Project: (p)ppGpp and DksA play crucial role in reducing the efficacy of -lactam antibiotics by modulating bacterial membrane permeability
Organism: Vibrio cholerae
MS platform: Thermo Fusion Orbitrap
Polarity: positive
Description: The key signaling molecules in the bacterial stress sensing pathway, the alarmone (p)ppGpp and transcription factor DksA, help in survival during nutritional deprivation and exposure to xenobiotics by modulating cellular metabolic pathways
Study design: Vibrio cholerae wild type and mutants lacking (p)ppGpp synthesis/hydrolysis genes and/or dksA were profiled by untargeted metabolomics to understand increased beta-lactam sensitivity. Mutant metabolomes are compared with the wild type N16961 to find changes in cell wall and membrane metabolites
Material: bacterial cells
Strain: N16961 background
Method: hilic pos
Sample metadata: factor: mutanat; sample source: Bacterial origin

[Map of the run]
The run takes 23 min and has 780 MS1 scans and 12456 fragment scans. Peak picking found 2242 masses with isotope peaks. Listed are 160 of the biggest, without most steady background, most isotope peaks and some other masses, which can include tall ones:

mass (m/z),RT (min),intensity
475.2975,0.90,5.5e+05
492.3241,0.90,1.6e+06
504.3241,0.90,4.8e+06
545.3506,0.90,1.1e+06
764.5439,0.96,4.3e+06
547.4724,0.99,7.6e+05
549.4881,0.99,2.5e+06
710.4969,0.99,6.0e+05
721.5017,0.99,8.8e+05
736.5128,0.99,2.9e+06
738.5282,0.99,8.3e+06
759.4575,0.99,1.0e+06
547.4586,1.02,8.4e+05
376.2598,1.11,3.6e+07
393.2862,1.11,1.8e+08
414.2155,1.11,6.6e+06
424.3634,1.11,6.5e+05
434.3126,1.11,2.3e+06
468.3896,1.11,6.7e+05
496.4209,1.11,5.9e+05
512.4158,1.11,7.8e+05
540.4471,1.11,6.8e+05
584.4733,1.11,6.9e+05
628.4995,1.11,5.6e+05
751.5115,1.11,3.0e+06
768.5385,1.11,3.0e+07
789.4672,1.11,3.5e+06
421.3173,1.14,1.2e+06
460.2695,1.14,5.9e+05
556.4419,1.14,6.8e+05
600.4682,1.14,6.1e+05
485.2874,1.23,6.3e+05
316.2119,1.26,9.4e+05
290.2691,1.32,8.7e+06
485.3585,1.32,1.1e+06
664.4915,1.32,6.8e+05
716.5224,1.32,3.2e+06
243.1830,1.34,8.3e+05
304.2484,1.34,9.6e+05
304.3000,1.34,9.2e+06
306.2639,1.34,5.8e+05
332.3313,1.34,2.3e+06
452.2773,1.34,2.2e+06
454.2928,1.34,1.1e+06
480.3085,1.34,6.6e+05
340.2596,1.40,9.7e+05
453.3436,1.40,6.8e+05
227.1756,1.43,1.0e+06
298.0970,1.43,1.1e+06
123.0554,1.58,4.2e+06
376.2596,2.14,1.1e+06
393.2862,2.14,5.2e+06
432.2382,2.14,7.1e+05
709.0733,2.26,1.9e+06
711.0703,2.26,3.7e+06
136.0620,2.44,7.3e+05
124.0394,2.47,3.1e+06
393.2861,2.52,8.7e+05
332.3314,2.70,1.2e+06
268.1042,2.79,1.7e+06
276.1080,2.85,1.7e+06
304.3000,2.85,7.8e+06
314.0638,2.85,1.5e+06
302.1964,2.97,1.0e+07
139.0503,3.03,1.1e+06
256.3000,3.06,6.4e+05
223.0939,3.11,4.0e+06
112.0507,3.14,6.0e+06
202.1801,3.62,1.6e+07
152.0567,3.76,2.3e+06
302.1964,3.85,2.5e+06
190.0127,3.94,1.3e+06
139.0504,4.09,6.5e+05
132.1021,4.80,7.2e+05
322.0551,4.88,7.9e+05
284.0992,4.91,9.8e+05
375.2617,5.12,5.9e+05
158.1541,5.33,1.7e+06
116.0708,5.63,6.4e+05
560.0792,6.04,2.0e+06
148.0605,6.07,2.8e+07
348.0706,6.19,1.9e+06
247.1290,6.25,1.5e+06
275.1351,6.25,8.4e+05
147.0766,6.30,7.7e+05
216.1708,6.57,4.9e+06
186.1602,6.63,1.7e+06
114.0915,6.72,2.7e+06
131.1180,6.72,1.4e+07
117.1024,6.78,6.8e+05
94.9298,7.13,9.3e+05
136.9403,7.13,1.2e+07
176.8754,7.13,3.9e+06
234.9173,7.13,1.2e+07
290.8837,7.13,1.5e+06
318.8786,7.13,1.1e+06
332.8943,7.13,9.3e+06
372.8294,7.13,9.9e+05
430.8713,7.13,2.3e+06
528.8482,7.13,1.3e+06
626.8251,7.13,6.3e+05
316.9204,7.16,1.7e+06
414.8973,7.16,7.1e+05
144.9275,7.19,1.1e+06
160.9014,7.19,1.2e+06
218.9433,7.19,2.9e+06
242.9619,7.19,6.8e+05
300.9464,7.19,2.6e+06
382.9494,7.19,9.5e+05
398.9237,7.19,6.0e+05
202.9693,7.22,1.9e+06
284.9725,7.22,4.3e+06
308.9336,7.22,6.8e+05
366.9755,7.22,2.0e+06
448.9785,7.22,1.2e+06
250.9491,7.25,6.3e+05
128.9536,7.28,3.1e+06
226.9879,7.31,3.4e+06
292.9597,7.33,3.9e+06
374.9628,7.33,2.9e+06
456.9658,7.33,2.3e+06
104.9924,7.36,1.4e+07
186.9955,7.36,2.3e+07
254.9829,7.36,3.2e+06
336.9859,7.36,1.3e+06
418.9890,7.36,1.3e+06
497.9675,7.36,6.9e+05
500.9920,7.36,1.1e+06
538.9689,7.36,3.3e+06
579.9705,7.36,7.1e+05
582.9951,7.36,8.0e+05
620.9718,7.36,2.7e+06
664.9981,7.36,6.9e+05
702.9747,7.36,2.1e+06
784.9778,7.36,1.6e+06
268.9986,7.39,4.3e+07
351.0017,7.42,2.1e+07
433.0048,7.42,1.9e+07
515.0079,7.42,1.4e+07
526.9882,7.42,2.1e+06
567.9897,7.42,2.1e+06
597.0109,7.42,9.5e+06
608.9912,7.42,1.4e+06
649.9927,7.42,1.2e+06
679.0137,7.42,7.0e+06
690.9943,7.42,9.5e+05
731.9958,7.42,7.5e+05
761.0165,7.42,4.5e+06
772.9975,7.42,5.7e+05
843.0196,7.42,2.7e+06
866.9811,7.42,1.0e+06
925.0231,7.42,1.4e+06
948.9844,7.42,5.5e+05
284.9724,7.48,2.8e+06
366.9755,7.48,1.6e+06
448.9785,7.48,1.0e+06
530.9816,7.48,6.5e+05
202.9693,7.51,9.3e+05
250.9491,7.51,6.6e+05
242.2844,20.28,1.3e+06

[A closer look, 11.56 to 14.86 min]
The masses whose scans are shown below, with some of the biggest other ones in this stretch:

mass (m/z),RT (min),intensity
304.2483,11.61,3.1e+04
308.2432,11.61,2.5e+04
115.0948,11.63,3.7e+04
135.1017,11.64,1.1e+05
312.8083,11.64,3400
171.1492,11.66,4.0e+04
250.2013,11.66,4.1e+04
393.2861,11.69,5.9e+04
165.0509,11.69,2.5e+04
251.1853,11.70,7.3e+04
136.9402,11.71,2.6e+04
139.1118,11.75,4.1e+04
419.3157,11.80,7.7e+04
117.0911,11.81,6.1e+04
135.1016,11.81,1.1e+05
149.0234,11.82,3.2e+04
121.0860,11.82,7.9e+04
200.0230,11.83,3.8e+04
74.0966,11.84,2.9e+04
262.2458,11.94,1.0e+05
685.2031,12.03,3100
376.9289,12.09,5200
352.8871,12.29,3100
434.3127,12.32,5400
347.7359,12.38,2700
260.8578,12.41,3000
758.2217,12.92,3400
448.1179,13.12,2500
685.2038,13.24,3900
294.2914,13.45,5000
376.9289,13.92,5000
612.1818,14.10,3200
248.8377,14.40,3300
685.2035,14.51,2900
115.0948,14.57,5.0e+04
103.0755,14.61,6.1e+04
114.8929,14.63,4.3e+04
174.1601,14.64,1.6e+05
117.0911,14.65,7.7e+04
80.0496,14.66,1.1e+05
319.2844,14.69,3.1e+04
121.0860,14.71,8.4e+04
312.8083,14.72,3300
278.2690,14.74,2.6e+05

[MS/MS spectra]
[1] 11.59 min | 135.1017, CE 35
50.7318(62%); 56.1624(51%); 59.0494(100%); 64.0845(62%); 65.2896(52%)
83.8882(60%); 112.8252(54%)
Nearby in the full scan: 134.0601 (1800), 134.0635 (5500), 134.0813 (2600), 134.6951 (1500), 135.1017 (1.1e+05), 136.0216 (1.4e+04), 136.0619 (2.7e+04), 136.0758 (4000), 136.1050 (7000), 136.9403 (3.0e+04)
C6H15O3+; most likely C6H14O3 as [M+H]+. No structure assigned. Some main peaks are unassigned, so the spectrum may be mixed.

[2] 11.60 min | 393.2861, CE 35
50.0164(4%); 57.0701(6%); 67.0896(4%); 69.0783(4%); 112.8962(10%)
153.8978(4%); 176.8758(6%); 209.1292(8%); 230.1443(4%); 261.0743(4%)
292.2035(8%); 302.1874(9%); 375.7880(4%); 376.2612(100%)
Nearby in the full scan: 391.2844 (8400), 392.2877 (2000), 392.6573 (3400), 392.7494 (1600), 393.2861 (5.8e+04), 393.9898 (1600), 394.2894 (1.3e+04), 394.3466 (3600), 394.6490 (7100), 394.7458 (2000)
Ion formula probably C21H37N4O3+. A better scan would help confirm this. Estimated probability 0.87.
Peak formulas, by exact mass: 376.2612 = C21H34N3O3+ | 292.2035 = C16H26N3O2+ | 209.1292 = C11H17N2O2+ | 57.0701 = C4H9+

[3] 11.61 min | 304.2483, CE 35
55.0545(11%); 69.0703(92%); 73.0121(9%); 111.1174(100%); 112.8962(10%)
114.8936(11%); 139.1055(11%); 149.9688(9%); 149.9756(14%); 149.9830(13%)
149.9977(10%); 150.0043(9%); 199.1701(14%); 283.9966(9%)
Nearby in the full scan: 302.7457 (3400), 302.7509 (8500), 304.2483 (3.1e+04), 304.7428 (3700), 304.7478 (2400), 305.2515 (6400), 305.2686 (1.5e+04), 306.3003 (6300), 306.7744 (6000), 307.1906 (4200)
Tentatively 2,2,4-Trimethyl-1,3-pentadienol diisobutyrate, CC(C)C(=O)OCC(C)(C)C(OC(=O)C(C)C)C(C)C (C16H30O4, [M+NH4]+). Another ion of the same compound would help confirm this. Estimated probability 0.50.
Peak formulas, by exact mass: 199.1701 = C12H23O2+ | 111.1174 = C8H15+ | 69.0703 = C5H9+ | 55.0545 = C4H7+

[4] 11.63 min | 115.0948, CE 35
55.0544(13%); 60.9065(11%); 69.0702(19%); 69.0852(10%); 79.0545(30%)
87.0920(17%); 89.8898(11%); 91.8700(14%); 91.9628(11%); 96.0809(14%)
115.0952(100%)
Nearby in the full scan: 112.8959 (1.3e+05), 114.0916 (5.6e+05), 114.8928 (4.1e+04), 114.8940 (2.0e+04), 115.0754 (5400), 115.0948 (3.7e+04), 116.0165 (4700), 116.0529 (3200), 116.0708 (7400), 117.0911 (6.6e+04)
Tentatively Caprolactam, OC1=NCCCCC1 (C6H11NO, [M+H]+). The selected precursor is its M+1 isotope peak. Estimated probability 0.68. The spectrum may be mixed.

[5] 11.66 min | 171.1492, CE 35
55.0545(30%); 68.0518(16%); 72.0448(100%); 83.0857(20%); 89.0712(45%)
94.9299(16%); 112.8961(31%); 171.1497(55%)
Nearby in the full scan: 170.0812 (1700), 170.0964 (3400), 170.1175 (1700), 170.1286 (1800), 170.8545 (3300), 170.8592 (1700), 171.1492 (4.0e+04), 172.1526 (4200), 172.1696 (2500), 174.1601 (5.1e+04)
Tentatively 3-Cyclohexyl-1,1-dimethylurea, CN(C)C(=O)NC1CCCCC1 (C9H18N2O, [M+H]+). Estimated probability 0.60.
Peak formulas, by exact mass: 171.1497 = C9H19N2O+ (precursor) | 89.0712 = C3H9N2O+ | 83.0857 = C6H11+ | 72.0448 = C3H6NO+ | 55.0545 = C4H7+
Ranked candidates for C9H18N2O [M+H]+: 3-Cyclohexyl-1,1-dimethylurea, CN(C)C(=O)NC1CCCCC1, p=0.60 | N,N,4,4,6-pentamethyl-5,6-dihydro-1,3-oxazin-2-amine, CC1CC(C)(C)N=C(N(C)C)O1, p=0.05 | not listed, p=0.35

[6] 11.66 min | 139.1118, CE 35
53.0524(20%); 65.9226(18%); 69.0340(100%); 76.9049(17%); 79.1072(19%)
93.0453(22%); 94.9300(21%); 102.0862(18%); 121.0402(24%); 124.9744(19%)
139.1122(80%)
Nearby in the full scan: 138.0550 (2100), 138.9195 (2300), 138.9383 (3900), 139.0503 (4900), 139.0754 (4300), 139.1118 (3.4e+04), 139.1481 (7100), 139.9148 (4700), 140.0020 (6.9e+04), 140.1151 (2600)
The ion is C9H15O+. A better scan would help confirm this.

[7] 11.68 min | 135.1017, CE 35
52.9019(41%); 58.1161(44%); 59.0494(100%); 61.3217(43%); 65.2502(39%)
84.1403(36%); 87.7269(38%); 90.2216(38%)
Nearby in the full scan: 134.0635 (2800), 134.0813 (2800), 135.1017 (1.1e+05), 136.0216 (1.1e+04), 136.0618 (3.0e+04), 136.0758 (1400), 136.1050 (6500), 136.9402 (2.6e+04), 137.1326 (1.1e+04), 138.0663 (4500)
The ion is C6H15O3+. A better scan would help confirm this. Some main peaks are unassigned, so the spectrum may be mixed.

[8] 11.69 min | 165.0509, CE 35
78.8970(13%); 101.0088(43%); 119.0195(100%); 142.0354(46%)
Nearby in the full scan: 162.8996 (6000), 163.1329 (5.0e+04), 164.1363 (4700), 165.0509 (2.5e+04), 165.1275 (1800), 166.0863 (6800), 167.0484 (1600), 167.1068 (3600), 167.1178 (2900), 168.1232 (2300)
Probably not a sample metabolite as such: magnesium adduct ion, MgC6H9N2O2+. Estimated probability 0.65.

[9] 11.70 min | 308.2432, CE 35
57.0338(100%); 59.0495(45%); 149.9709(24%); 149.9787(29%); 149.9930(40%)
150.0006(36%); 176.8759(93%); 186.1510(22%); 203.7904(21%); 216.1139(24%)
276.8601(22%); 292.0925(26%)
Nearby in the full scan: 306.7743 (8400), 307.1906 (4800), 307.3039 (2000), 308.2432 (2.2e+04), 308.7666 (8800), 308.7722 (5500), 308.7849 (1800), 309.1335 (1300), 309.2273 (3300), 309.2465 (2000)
Ion formula probably C15H34NO5+. Another ion of the same compound would help confirm this. Some main peaks are unassigned, so the spectrum may be mixed.

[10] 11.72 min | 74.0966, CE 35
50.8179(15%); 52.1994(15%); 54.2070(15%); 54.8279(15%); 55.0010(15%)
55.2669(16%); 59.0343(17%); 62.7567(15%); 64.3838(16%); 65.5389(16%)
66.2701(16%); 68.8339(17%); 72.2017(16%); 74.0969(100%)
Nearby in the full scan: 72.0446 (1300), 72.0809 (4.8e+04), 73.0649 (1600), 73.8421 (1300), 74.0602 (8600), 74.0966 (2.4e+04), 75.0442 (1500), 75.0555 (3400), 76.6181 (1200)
Ion formula probably C4H12N+. Some main peaks are unassigned, so the spectrum may be mixed.

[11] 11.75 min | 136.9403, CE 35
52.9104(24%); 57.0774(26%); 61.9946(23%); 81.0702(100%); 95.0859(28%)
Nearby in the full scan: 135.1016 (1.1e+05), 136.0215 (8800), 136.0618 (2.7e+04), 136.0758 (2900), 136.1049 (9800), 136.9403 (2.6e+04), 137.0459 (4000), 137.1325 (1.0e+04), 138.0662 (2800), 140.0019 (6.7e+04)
Unassigned.

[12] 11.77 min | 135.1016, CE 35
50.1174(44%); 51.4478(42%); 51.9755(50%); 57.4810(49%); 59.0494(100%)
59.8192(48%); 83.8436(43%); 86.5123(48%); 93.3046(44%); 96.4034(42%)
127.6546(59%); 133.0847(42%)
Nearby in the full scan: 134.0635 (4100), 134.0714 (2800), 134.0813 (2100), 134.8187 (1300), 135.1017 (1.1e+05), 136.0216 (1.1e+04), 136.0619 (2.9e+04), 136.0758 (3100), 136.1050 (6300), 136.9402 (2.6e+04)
C6H15O3+; most likely C6H14O3 as [M+H]+. No structure assigned. Some main peaks are unassigned, so the spectrum may be mixed.

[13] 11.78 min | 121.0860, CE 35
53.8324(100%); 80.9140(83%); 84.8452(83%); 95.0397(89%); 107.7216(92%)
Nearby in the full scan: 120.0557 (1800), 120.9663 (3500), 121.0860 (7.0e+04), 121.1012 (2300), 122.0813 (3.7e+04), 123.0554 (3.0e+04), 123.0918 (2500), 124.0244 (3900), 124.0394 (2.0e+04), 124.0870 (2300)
Ion formula probably C5H13O3+. A better scan would help confirm this. Some main peaks are unassigned, so the spectrum may be mixed.

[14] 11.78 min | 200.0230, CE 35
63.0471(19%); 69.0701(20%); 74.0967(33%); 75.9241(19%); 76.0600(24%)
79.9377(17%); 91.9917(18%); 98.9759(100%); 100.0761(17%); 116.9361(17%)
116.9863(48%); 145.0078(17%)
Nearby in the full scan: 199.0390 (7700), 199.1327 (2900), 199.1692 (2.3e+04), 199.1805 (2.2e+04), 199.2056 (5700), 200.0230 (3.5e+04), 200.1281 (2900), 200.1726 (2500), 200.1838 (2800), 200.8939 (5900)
Reads as inorganic or metal-containing ion. A better scan would help confirm this. Estimated probability 0.78.

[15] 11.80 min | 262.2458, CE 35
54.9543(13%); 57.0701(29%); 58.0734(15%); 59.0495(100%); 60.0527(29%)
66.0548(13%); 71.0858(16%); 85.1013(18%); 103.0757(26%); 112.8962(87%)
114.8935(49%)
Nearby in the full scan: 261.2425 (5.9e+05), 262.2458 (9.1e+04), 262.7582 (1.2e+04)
The ion is C15H33O3+. The selected precursor is its M+1 isotope peak.

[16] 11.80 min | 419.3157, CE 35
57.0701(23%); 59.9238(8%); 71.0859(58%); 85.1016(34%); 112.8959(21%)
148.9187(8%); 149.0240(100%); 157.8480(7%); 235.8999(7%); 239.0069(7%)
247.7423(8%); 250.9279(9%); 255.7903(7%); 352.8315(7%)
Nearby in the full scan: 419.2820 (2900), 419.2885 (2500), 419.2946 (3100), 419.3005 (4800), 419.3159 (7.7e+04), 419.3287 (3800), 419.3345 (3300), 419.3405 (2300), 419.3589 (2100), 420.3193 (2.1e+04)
C26H43O4+; most likely C26H42O4 as [M+H]+. No structure assigned. A better scan would help confirm this. Estimated probability 0.93.
Peak formulas, by exact mass: 149.0240 = C8H5O3+ | 85.1016 = C6H13+ | 71.0859 = C5H11+ | 57.0701 = C4H9+

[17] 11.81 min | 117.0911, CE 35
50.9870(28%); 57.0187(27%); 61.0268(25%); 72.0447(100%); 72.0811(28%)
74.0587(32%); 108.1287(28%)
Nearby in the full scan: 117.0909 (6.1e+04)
C6H13O2+; most likely C6H12O2 as [M+H]+. No structure assigned. Some main peaks are unassigned, so the spectrum may be mixed.

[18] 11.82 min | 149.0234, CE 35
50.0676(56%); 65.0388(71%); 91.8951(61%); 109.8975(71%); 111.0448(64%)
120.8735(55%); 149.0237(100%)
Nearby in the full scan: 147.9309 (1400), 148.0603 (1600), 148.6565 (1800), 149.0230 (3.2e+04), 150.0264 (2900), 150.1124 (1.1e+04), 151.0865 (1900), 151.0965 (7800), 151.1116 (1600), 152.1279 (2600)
The ion is C8H5O3+. Some main peaks are unassigned, so the spectrum may be mixed.

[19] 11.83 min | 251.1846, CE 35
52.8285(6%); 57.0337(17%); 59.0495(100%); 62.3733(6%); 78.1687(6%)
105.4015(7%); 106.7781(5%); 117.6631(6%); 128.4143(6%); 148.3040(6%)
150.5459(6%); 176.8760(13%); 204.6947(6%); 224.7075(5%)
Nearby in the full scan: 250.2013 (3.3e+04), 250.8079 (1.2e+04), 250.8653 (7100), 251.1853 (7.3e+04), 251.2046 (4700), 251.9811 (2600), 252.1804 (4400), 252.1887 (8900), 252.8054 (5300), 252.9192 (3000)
Tentatively Tetrapropylene glycol, CC(O)COC(C)COC(C)COC(C)CO (C12H26O5, [M+H]+). Estimated probability 0.53.
Peak formulas, by exact mass: 59.0495 = C3H7O+ | 57.0337 = C3H5O+
Ranked candidates for C12H26O5 [M+H]+: Tetrapropylene glycol, CC(O)COC(C)COC(C)COC(C)CO, p=0.53 | CC(O)COC(C)COCC(C)OCC(C)O, p=0.06 | 1-[2-[2-(2-hydroxypropoxy)propoxy]propoxy]propan-2-ol, CC(O)COCC(C)OCC(C)OCC(C)O, p=0.05 | CC(O)COCC(C)OC(C)COCC(C)O, p=0.05 | 3-[3-[3-(3-hydroxypropoxy)propoxy]propoxy]propan-1-ol, OCCCOCCCOCCCOCCCO, p=0.05 | not listed, p=0.26

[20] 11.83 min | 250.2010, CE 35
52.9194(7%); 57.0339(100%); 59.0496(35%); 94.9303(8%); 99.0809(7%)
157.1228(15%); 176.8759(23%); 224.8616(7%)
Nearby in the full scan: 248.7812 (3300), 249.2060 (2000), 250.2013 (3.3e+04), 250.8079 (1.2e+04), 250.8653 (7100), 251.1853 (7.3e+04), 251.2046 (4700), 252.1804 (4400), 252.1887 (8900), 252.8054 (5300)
Ion formula probably C12H28NO4+. Estimated probability 0.67.
Peak formulas, by exact mass: 157.1228 = C9H17O2+ | 99.0809 = C6H11O+ | 59.0496 = C3H7O+ | 57.0339 = C3H5O+
Ranked candidates for C12H24O4 [M+NH4]+: C=CCOCC(C)OCC(C)OCC(C)O, p=0.31 | 2-[2-(2-prop-2-enoxypropoxy)propoxy]propan-1-ol, C=CCOC(C)COC(C)COC(C)CO, p=0.05 | not listed, p=0.64

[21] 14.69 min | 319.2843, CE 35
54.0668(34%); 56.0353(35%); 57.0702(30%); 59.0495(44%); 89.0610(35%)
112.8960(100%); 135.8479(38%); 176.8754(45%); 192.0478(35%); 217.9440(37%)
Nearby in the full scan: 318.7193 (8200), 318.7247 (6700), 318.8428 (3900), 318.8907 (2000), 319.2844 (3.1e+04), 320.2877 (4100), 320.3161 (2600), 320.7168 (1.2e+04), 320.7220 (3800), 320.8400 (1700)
Ion formula probably C18H39O4+. Another ion of the same compound would help confirm this. Some main peaks are unassigned, so the spectrum may be mixed.

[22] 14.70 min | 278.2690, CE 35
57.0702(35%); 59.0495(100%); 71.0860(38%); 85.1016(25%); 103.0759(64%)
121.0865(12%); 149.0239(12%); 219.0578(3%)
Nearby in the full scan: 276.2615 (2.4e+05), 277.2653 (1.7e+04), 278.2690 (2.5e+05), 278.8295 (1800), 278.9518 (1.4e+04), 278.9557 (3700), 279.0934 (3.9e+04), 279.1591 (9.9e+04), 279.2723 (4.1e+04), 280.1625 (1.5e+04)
[M+NH4]+ of C15H32O3; a weak lead is 1-[2-(2-methoxyethoxy)ethoxy]decane, CCCCCCCCCCOCCOCCOC or something close to it. Estimated probability 0.52.
Peak formulas, by exact mass: 121.0865 = C5H13O3+ | 103.0759 = C5H11O2+ | 85.1016 = C6H13+ | 71.0860 = C5H11+ | 59.0495 = C3H7O+ | 57.0702 = C4H9+

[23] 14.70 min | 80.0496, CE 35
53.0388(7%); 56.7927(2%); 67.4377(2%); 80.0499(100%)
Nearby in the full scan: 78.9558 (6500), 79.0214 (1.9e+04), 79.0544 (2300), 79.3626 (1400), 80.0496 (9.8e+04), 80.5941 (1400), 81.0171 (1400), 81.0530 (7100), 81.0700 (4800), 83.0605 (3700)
The ion is C5H6N+. A better scan would help confirm this. Estimated probability 0.98.
Peak formulas, by exact mass: 80.0499 = C5H6N+ (precursor) | 53.0388 = C4H5+

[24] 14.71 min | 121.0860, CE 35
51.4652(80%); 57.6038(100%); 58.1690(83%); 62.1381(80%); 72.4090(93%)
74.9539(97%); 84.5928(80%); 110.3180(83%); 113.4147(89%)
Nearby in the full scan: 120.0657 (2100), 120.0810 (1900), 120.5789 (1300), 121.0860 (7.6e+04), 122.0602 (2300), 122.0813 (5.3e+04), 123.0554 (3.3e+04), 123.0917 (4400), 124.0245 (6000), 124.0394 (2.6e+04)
The ion is C5H13O3+. Another ion of the same compound would help confirm this. Some main peaks are unassigned, so the spectrum may be mixed.

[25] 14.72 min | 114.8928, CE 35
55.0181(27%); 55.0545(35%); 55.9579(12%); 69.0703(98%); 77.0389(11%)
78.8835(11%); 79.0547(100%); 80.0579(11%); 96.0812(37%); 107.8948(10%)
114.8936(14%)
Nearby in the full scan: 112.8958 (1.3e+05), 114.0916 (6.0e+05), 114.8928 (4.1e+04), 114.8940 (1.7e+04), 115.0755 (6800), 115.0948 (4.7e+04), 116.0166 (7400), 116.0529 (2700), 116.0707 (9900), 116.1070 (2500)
Unknown. The spectrum may be mixed.

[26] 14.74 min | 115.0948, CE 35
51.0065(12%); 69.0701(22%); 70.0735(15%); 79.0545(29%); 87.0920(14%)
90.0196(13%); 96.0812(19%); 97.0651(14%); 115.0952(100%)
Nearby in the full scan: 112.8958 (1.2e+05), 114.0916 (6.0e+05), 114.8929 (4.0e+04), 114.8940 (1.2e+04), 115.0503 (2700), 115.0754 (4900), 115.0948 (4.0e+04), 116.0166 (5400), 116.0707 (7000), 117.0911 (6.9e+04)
Tentatively Caprolactam, OC1=NCCCCC1 (C6H11NO, [M+H]+). The selected precursor is its M+1 isotope peak. Estimated probability 0.68. The spectrum may be mixed.

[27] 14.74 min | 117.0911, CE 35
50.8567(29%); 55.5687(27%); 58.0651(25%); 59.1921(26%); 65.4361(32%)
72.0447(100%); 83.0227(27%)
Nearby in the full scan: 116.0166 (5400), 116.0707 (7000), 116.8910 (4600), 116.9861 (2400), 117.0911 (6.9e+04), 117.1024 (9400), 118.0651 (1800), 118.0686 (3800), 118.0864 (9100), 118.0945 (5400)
C6H13O2+; most likely C6H12O2 as [M+H]+. No structure assigned. Some main peaks are unassigned, so the spectrum may be mixed.

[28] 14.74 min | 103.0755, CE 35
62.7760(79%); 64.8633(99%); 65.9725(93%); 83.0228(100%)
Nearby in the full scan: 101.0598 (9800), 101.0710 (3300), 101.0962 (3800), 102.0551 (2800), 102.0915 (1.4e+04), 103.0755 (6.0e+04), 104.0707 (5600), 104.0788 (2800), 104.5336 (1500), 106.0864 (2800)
The ion is C5H11O2+. A better scan would help confirm this. Some main peaks are unassigned, so the spectrum may be mixed.

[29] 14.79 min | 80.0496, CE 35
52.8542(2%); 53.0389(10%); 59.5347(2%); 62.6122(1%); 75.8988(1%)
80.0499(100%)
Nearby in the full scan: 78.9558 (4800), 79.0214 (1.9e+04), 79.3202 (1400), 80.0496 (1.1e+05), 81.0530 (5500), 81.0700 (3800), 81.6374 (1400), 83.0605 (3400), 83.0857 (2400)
The ion is C5H6N+. A better scan would help confirm this. Estimated probability 0.98.
Peak formulas, by exact mass: 80.0499 = C5H6N+ (precursor) | 53.0389 = C4H5+

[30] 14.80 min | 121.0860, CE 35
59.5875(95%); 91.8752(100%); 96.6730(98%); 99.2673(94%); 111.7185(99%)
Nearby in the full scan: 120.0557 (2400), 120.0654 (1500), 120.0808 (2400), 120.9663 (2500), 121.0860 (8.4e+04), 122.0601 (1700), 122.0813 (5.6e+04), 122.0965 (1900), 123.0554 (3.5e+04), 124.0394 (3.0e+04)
Ion formula probably C5H13O3+. A better scan would help confirm this. Some main peaks are unassigned, so the spectrum may be mixed.

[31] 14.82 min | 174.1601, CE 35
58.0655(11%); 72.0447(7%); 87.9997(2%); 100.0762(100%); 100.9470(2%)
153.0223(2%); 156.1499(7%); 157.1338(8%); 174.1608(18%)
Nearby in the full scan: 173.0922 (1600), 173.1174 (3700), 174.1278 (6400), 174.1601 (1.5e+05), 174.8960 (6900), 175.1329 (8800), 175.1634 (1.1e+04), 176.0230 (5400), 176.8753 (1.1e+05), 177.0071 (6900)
Tentatively N-[3-(3-aminopropylamino)propyl]acetamide, CC(=O)NCCCNCCCN (C8H19N3O, [M+H]+). Estimated probability 0.52.
Peak formulas, by exact mass: 174.1608 = C8H20N3O+ (precursor) | 157.1338 = C8H17N2O+ | 156.1499 = C8H18N3+ | 100.0762 = C5H10NO+ | 72.0447 = C3H6NO+ | 58.0655 = C3H8N+
Ranked candidates for C8H19N3O [M+H]+: N-[3-(3-aminopropylamino)propyl]acetamide, CC(=O)NCCCNCCCN, p=0.52 | not listed, p=0.48

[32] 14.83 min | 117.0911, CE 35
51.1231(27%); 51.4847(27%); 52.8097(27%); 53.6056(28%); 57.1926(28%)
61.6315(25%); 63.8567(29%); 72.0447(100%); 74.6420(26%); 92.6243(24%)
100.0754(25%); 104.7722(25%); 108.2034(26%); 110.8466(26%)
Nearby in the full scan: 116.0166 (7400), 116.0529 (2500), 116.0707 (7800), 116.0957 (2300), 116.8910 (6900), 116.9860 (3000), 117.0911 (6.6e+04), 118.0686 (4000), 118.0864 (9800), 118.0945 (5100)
C6H13O2+; most likely C6H12O2 as [M+H]+. No structure assigned. Some main peaks are unassigned, so the spectrum may be mixed.

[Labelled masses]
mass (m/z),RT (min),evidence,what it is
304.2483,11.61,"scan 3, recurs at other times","tentatively 2,2,4-Trimethyl-1,3-pentadienol diisobutyrate, C16H30O4 [M+NH4]+, usually a lab contaminant (perhaps background, or a peak's tail)"
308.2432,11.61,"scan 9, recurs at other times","tentatively C15H34NO5+ (the spectrum may be mixed) (perhaps background, or a peak's tail)"
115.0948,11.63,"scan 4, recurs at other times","perhaps an isotope peak of C6H12NO+ (perhaps background, or a peak's tail)"
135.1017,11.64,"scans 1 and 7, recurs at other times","probably C6H14O3 [M+H]+ (the spectrum may be mixed) (perhaps background, or a peak's tail)"
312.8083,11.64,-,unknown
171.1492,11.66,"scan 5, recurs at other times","tentatively 3-Cyclohexyl-1,1-dimethylurea, C9H18N2O [M+H]+ (perhaps background, or a peak's tail)"
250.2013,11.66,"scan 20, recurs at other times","tentatively C12H28NO4+ (perhaps background, or a peak's tail)"
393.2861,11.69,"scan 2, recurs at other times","tentatively C21H37N4O3+ (perhaps background, or a peak's tail)"
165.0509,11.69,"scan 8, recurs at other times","probably a magnesium adduct ion (perhaps background, or a peak's tail)"
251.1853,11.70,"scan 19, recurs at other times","tentatively Tetrapropylene glycol, C12H26O5 [M+H]+, usually a lab contaminant (perhaps background, or a peak's tail)"
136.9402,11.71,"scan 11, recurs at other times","unknown (perhaps background, or a peak's tail)"
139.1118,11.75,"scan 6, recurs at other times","probably C9H15O+ (perhaps background, or a peak's tail)"
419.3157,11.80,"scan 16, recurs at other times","probably C26H42O4 [M+H]+ (perhaps background, or a peak's tail)"
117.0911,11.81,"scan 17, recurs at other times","probably C6H12O2 [M+H]+ (the spectrum may be mixed) (perhaps background, or a peak's tail)"
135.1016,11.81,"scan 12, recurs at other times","probably C6H14O3 [M+H]+ (the spectrum may be mixed) (perhaps background, or a peak's tail)"
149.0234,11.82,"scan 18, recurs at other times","probably C8H5O3+ (the spectrum may be mixed) (perhaps background, or a peak's tail)"
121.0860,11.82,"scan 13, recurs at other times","tentatively C5H13O3+ (the spectrum may be mixed) (perhaps background, or a peak's tail)"
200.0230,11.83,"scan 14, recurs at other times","probably an inorganic or metal-containing ion (perhaps background, or a peak's tail)"
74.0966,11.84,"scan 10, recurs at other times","tentatively C4H12N+ (the spectrum may be mixed) (perhaps background, or a peak's tail)"
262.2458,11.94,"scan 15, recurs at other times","perhaps an isotope peak of C15H33O3+ (perhaps background, or a peak's tail)"
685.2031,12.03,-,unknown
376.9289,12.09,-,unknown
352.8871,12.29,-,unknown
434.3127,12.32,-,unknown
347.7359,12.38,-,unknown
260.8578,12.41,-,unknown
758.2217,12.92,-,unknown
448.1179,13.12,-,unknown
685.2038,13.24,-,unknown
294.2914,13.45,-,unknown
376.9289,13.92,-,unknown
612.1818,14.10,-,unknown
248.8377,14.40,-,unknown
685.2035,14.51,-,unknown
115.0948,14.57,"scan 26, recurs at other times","perhaps an isotope peak of C6H12NO+ (perhaps background, or a peak's tail)"
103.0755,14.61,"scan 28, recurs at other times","probably C5H11O2+ (the spectrum may be mixed) (perhaps background, or a peak's tail)"
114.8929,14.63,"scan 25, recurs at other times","unknown (perhaps background, or a peak's tail)"
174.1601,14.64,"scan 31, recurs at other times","tentatively N-[3-(3-aminopropylamino)propyl]acetamide, C8H19N3O [M+H]+ (perhaps background, or a peak's tail)"
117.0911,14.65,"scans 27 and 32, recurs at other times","probably C6H12O2 [M+H]+ (the spectrum may be mixed) (perhaps background, or a peak's tail)"
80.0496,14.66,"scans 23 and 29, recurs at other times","probably C5H6N+ (perhaps background, or a peak's tail)"
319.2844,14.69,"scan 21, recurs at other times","tentatively C18H39O4+ (the spectrum may be mixed) (perhaps background, or a peak's tail)"
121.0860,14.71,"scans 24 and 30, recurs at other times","probably C5H13O3+ (the spectrum may be mixed) (perhaps background, or a peak's tail)"
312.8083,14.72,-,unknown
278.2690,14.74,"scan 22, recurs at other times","tentatively 1-[2-(2-methoxyethoxy)ethoxy]decane or an isomer, C15H32O3 [M+NH4]+, usually a lab contaminant (perhaps background, or a peak's tail)"